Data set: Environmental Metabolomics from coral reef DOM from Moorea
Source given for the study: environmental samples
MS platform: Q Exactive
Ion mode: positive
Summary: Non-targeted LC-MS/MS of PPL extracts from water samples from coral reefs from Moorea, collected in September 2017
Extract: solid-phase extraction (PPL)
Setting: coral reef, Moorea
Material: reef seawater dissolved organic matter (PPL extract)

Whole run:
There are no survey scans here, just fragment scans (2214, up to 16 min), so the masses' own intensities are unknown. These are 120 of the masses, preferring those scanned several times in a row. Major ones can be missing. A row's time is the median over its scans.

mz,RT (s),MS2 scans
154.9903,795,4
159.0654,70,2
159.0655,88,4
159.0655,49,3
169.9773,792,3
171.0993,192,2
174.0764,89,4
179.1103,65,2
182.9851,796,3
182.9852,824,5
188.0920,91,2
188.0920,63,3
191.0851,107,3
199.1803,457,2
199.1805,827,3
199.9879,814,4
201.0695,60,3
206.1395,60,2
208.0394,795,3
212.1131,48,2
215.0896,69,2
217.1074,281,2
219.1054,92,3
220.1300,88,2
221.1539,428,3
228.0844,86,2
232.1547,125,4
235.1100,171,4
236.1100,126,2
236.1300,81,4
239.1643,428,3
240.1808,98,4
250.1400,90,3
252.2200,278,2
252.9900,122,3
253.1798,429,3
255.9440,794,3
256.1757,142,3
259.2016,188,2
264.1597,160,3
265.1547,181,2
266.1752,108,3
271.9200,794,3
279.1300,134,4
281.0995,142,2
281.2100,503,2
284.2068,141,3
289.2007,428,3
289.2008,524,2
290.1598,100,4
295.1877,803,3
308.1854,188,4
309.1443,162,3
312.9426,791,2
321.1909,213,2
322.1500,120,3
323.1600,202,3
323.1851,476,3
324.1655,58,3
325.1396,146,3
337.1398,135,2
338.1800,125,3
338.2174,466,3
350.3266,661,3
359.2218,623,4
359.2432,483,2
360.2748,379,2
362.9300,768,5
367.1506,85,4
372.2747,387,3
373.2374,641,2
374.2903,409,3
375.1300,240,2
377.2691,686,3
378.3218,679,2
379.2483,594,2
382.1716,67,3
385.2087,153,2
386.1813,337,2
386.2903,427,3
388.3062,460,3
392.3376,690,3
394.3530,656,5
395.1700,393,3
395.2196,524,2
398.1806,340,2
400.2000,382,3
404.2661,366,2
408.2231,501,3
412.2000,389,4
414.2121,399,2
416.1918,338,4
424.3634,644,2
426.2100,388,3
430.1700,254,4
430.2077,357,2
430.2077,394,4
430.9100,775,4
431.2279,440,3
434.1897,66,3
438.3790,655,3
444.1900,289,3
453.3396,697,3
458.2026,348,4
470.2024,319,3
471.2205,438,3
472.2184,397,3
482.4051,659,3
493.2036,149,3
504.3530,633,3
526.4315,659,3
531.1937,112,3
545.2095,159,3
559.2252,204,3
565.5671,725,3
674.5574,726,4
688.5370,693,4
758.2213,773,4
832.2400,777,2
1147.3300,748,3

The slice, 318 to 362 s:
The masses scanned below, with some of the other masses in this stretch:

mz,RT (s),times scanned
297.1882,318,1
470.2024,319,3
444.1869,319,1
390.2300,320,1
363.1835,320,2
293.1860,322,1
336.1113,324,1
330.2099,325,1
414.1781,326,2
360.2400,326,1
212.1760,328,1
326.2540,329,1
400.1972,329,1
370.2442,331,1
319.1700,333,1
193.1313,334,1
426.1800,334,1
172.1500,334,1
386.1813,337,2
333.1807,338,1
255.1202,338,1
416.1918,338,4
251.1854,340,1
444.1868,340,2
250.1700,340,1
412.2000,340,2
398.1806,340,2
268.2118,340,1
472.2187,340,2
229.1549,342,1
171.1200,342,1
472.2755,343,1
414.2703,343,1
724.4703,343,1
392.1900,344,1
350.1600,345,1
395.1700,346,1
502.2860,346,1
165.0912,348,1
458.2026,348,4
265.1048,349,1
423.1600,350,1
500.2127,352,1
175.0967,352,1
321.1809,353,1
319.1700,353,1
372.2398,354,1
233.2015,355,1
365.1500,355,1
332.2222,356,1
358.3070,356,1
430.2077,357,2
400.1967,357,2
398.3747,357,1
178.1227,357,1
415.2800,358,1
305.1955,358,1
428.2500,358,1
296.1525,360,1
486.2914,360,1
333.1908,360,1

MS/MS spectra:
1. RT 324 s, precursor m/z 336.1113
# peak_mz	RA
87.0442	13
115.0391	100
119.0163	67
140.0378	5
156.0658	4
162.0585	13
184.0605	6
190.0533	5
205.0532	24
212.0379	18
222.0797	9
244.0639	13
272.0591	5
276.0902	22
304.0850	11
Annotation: C13H22NO7S+; most likely C13H21NO7S as [M+H]+. No structure assigned. Class: Carboxylic acids and derivatives.
Ranked candidates for C13H21NO7S [M+H]+:
  COC(=O)CCSCC(NC(=O)CCC(=O)OC)C(=O)OC (in silico): 17%
  none of these: 83%
Peaks:
  m/z 304.0850 C12H18NO6S+
  m/z 276.0902 C11H18NO5S+
  m/z 272.0591 C11H14NO5S+
  m/z 244.0639 C10H14NO4S+
  m/z 222.0797 C8H16NO4S+
  m/z 205.0532 C8H13O4S+
  m/z 190.0533 C7H12NO3S+
  m/z 184.0605 C8H10NO4+
  m/z 162.0585 C6H12NO2S+
  m/z 156.0658 C7H10NO3+
  m/z 140.0378 C3H10NO3S+
  m/z 119.0163 C4H7O2S+
  m/z 115.0391 C5H7O3+
  m/z 87.0442 C4H7O2+

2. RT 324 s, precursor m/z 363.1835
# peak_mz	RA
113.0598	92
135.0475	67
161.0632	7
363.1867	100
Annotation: Ranked ion formulas (unconfirmed): C17H31O6S+ 0.19. Fragments with one fitting formula: 113.0598 C6H9O2+.

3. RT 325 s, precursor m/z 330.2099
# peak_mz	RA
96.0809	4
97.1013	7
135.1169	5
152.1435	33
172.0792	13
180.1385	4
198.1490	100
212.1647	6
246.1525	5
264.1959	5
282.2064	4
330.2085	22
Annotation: C17H32NO3S+; most likely C17H31NO3S as [M+H]+. No structure assigned.
Peaks:
  m/z 330.2085 C17H32NO3S+ precursor
  m/z 282.2064 C16H28NO3+
  m/z 264.1959 C16H26NO2+
  m/z 246.1525 C12H24NO2S+
  m/z 212.1647 C12H22NO2+
  m/z 198.1490 C11H20NO2+
  m/z 180.1385 C11H18NO+
  m/z 172.0792 C8H14NOS+
  m/z 152.1435 C10H18N+
  m/z 135.1169 C10H15+
  m/z 97.1013 C7H13+
  m/z 96.0809 C6H10N+

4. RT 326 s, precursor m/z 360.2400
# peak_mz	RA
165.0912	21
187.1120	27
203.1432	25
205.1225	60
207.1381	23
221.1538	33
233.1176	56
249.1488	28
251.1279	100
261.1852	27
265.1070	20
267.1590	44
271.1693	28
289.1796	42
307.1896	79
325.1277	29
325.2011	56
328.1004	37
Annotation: C18H34NO6+; most likely C18H30O6 as [M+NH4]+. No structure assigned.

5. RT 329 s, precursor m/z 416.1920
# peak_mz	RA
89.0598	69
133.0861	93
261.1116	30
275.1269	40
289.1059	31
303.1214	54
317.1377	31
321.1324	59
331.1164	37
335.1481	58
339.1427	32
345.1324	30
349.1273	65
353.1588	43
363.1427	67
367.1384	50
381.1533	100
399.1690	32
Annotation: The ion is C19H30NO9+.

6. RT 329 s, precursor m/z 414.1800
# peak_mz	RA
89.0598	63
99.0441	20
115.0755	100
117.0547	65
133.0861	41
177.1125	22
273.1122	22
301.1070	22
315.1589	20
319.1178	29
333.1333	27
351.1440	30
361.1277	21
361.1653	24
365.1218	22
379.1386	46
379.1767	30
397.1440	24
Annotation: Likely metal adduct ion. A better scan would help confirm this.

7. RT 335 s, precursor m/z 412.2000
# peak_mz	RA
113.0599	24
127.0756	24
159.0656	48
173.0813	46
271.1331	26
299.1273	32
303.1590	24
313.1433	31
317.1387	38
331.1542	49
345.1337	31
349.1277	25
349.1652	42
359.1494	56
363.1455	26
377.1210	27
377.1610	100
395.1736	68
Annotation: Neutral losses: NH3 to 395.1736. Fragments with one fitting formula: 173.0813 C8H13O4+, 159.0656 C7H11O4+, 127.0756 C7H11O2+, 113.0599 C6H9O2+.

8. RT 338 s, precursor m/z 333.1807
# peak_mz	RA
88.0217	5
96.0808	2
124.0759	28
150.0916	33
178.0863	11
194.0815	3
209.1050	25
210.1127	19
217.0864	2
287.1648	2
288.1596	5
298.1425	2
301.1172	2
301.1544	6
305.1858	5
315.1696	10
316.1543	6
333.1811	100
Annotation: Ion formula probably C18H25N2O4+.
Peaks:
  m/z 333.1811 C18H25N2O4+ precursor
  m/z 316.1543 C18H22NO4+
  m/z 315.1696 C18H23N2O3+
  m/z 305.1858 C17H25N2O3+
  m/z 301.1544 C17H21N2O3+
  m/z 288.1596 C17H22NO3+
  m/z 217.0864 C13H13O3+
  m/z 210.1127 C11H16NO3+
  m/z 209.1050 C11H15NO3+•
  m/z 194.0815 C10H12NO3+
  m/z 178.0863 C10H12NO2+
  m/z 150.0916 C9H12NO+
  m/z 124.0759 C7H10NO+
  m/z 96.0808 C6H10N+

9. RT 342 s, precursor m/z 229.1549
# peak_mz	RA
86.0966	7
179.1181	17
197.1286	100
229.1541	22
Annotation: C11H21N2O3+; most likely C11H20N2O3 as [M+H]+. No structure assigned. Class: Fatty Acyls.
Ranked candidates for C11H20N2O3 [M+H]+:
  Desthiobiotin methyl ester, COC(=O)CCCCCC1NC(=O)NC1C: 46%
  none of these: 54%
Peaks:
  m/z 229.1541 C11H21N2O3+ precursor
  m/z 197.1286 C10H17N2O2+
  m/z 179.1181 C10H15N2O+
  m/z 86.0966 C5H12N+

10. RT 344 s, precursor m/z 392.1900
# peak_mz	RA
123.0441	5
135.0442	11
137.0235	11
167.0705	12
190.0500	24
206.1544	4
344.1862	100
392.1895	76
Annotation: Ranked ion formulas (unconfirmed): C21H30NO4S+ 0.27. Neutral losses: CH4S to 344.1862. Fragments with one fitting formula: 167.0705 C9H11O3+.

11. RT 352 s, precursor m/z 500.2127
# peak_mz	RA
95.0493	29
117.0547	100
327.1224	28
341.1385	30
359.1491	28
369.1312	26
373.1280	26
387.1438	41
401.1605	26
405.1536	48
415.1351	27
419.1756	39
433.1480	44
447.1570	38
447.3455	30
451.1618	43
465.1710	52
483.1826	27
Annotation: The ion is C23H34NO11+.
Peaks:
  m/z 405.1536 C21H25O8+
  m/z 401.1605 C22H25O7+
  m/z 387.1438 C21H23O7+
  m/z 373.1280 C20H21O7+
  m/z 359.1491 C20H23O6+
  m/z 341.1385 C20H21O5+
  m/z 117.0547 C5H9O3+
  m/z 95.0493 C6H7O+

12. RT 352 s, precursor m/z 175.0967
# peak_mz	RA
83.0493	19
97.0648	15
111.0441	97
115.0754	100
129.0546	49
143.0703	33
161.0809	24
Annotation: Likely Dimethyl adipate, COC(=O)CCCCC(=O)OC (C8H14O4, [M+H]+). Class: Fatty Acyls.
Ranked candidates for C8H14O4 [M+H]+:
  Dimethyl adipate, COC(=O)CCCCC(=O)OC: 75%
  none of these: 25%
Peaks:
  m/z 161.0809 C7H13O4+
  m/z 143.0703 C7H11O3+
  m/z 129.0546 C6H9O3+
  m/z 115.0754 C6H11O2+
  m/z 111.0441 C6H7O2+
  m/z 97.0648 C6H9O+
  m/z 83.0493 C5H7O+

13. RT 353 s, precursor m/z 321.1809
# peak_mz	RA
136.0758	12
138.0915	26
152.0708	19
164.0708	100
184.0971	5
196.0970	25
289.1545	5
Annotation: Ion formula probably C17H25N2O4+. This ion alone may not settle the call.
Peaks:
  m/z 289.1545 C16H21N2O3+
  m/z 196.0970 C10H14NO3+
  m/z 184.0971 C9H14NO3+
  m/z 164.0708 C9H10NO2+
  m/z 152.0708 C8H10NO2+
  m/z 138.0915 C8H12NO+
  m/z 136.0758 C8H10NO+

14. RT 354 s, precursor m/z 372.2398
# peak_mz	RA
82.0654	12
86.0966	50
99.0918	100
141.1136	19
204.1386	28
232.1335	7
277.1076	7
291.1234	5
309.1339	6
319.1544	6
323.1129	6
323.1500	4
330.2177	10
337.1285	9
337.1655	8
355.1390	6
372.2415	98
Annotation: Ion formula probably C20H30N5O2+.
Peaks:
  m/z 372.2415 C20H30N5O2+ precursor
  m/z 330.2177 C19H28N3O2+
  m/z 232.1335 C14H18NO2+
  m/z 204.1386 C13H18NO+
  m/z 141.1136 C6H13N4+
  m/z 99.0918 C5H11N2+
  m/z 86.0966 C5H12N+
  m/z 82.0654 C5H8N+

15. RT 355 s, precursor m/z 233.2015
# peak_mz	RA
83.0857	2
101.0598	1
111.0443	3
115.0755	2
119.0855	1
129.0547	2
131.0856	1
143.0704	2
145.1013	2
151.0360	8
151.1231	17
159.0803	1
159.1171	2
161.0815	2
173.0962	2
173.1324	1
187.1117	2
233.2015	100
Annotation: Fragments with one fitting formula: 173.1324 C13H17+, 159.1171 C12H15+, 151.1231 C9H15N2+, 145.1013 C11H13+, 131.0856 C10H11+, 119.0855 C9H11+, 83.0857 C6H11+.

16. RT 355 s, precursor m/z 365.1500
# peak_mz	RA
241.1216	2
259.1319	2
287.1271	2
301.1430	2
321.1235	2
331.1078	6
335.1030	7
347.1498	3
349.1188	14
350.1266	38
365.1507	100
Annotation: C21H21N2O4+; most likely C21H20N2O4 as [M+H]+. No structure assigned.
Peaks:
  m/z 365.1507 C21H21N2O4+ precursor
  m/z 350.1266 C20H18N2O4+•
  m/z 349.1188 C20H17N2O4+
  m/z 335.1030 C19H15N2O4+
  m/z 331.1078 C20H15N2O3+
  m/z 321.1235 C19H17N2O3+
  m/z 287.1271 C17H19O4+
  m/z 241.1216 C16H17O2+

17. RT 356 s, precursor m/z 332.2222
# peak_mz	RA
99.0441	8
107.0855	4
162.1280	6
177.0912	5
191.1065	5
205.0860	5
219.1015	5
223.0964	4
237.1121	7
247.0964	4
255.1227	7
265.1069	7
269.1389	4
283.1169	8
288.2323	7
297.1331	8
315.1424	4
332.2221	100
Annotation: The ion is C20H30NO3+. A better scan would help confirm this.
Peaks:
  m/z 332.2221 C20H30NO3+ precursor
  m/z 288.2323 C19H30NO+
  m/z 219.1015 C13H15O3+
  m/z 205.0860 C12H13O3+
  m/z 191.1065 C12H15O2+
  m/z 177.0912 C11H13O2+
  m/z 162.1280 C11H16N+
  m/z 107.0855 C8H11+
  m/z 99.0441 C5H7O2+

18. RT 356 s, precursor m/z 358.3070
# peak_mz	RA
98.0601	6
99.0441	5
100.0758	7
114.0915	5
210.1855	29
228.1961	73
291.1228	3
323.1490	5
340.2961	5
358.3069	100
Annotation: Ion formula probably C19H40N3O3+.
Peaks:
  m/z 358.3069 C19H40N3O3+ precursor
  m/z 340.2961 C19H38N3O2+
  m/z 228.1961 C13H26NO2+
  m/z 210.1855 C13H24NO+
  m/z 114.0915 C6H12NO+
  m/z 100.0758 C5H10NO+
  m/z 99.0441 C5H7O2+
  m/z 98.0601 C5H8NO+

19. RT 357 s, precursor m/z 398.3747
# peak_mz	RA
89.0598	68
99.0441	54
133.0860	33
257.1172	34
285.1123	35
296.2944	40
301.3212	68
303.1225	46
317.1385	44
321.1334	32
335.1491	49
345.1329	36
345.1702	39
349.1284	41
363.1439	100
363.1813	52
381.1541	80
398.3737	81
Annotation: Fragments with one fitting formula: 133.0860 C6H13O3+, 99.0441 C5H7O2+, 89.0598 C4H9O2+.

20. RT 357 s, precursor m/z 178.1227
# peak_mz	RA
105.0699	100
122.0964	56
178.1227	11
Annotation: C11H16NO+; most likely C11H15NO as [M+H]+. No structure assigned.
Ranked candidates for C11H15NO [M+H]+:
  N-Phenethylpropionamide, CCC(=O)NCCc1ccccc1: 31%
  none of these: 69%
Peaks:
  m/z 178.1227 C11H16NO+ precursor
  m/z 122.0964 C8H12N+
  m/z 105.0699 C8H9+

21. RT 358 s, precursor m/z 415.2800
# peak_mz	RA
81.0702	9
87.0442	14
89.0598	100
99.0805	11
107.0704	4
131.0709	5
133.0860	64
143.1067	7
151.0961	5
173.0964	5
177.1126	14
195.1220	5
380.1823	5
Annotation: Ranked ion formulas (unconfirmed): C21H39N2O6+ 0.50. Fragments with one fitting formula: 143.1067 C8H15O2+, 133.0860 C6H13O3+, 99.0805 C6H11O+, 89.0598 C4H9O2+, 87.0442 C4H7O2+, 81.0702 C6H9+.

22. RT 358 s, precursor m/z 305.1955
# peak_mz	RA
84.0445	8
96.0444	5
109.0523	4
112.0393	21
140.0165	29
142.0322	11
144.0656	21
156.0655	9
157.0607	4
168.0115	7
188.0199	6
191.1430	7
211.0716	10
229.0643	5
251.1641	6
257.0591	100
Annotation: The ion is C15H29O6+. A better scan would help confirm this. Much of the strong signal is not assigned to this ion.

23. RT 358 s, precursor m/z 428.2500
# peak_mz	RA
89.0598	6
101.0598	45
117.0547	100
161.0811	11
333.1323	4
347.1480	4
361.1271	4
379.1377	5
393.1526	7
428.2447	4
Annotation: Ion formula probably C18H38NO10+. A better scan would help confirm this.
Peaks:
  m/z 428.2447 C18H38NO10+ precursor
  m/z 161.0811 C7H13O4+
  m/z 117.0547 C5H9O3+
  m/z 101.0598 C5H9O2+
  m/z 89.0598 C4H9O2+

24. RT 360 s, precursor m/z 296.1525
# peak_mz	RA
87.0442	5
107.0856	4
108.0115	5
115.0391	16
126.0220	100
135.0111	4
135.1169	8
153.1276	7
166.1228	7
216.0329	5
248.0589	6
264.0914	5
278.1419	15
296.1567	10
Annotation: C12H26NO5S+; most likely C12H25NO5S as [M+H]+. No structure assigned. Class: Fatty Acyls.
Peaks:
  m/z 278.1419 C12H24NO4S+
  m/z 166.1228 C10H16NO+
  m/z 153.1276 C10H17O+
  m/z 135.1169 C10H15+
  m/z 135.0111 C4H7O3S+
  m/z 126.0220 C2H8NO3S+
  m/z 115.0391 C5H7O3+
  m/z 108.0115 C2H6NO2S+
  m/z 107.0856 C8H11+
  m/z 87.0442 C4H7O2+

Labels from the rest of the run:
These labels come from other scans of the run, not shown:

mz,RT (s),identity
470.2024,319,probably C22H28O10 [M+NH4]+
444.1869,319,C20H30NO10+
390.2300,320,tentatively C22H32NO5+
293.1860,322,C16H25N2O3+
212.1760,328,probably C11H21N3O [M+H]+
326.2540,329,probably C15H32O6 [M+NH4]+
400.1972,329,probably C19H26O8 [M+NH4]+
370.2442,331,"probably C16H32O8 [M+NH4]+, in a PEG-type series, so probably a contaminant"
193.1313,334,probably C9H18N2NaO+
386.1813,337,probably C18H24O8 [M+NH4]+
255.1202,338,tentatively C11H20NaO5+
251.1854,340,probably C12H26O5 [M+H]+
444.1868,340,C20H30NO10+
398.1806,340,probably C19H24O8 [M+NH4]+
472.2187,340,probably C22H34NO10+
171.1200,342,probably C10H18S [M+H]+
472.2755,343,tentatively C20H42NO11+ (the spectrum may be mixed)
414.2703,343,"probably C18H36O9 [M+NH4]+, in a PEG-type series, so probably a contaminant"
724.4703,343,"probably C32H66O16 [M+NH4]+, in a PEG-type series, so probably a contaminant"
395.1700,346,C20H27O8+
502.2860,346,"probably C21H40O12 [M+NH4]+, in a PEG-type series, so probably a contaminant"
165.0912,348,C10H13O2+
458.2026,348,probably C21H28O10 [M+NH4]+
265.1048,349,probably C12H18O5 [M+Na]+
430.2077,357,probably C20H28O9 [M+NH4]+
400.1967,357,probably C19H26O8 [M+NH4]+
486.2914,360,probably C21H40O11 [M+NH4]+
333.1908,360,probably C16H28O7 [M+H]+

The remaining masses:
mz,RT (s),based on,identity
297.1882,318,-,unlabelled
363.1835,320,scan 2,unlabelled
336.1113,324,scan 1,probably C13H21NO7S [M+H]+
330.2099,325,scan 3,probably C17H31NO3S [M+H]+
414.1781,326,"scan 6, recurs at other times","probably a metal adduct ion (perhaps background, or a peak's tail)"
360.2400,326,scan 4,probably C18H30O6 [M+NH4]+
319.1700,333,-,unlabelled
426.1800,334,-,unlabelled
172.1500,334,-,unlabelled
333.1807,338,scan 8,tentatively C18H25N2O4+
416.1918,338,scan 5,probably C19H30NO9+
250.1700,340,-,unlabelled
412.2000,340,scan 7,unlabelled
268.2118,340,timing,probably [M+NH4]+ of the molecule that gives 251.1854 (C12H26O5)
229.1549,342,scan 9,probably C11H20N2O3 [M+H]+
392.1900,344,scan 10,unlabelled
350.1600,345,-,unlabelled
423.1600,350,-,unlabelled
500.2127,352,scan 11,C23H34NO11+
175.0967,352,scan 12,"likely Dimethyl adipate, C8H14O4 [M+H]+, usually a lab contaminant"
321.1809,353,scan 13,tentatively C17H25N2O4+
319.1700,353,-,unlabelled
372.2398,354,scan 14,tentatively C20H30N5O2+
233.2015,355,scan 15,unlabelled
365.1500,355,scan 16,probably C21H20N2O4 [M+H]+
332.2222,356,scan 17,probably C20H30NO3+
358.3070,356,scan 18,tentatively C19H40N3O3+
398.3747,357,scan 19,unlabelled
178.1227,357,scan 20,probably C11H15NO [M+H]+
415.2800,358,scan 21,unlabelled
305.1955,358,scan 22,probably C15H29O6+ (the spectrum may be mixed)
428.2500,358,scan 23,tentatively C18H38NO10+
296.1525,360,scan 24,probably C12H25NO5S [M+H]+

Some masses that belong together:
- At 340 s, 2 masses probably come from one molecule, C12H26O5: 251.1854 [M+H]+ and 268.2118 [M+NH4]+.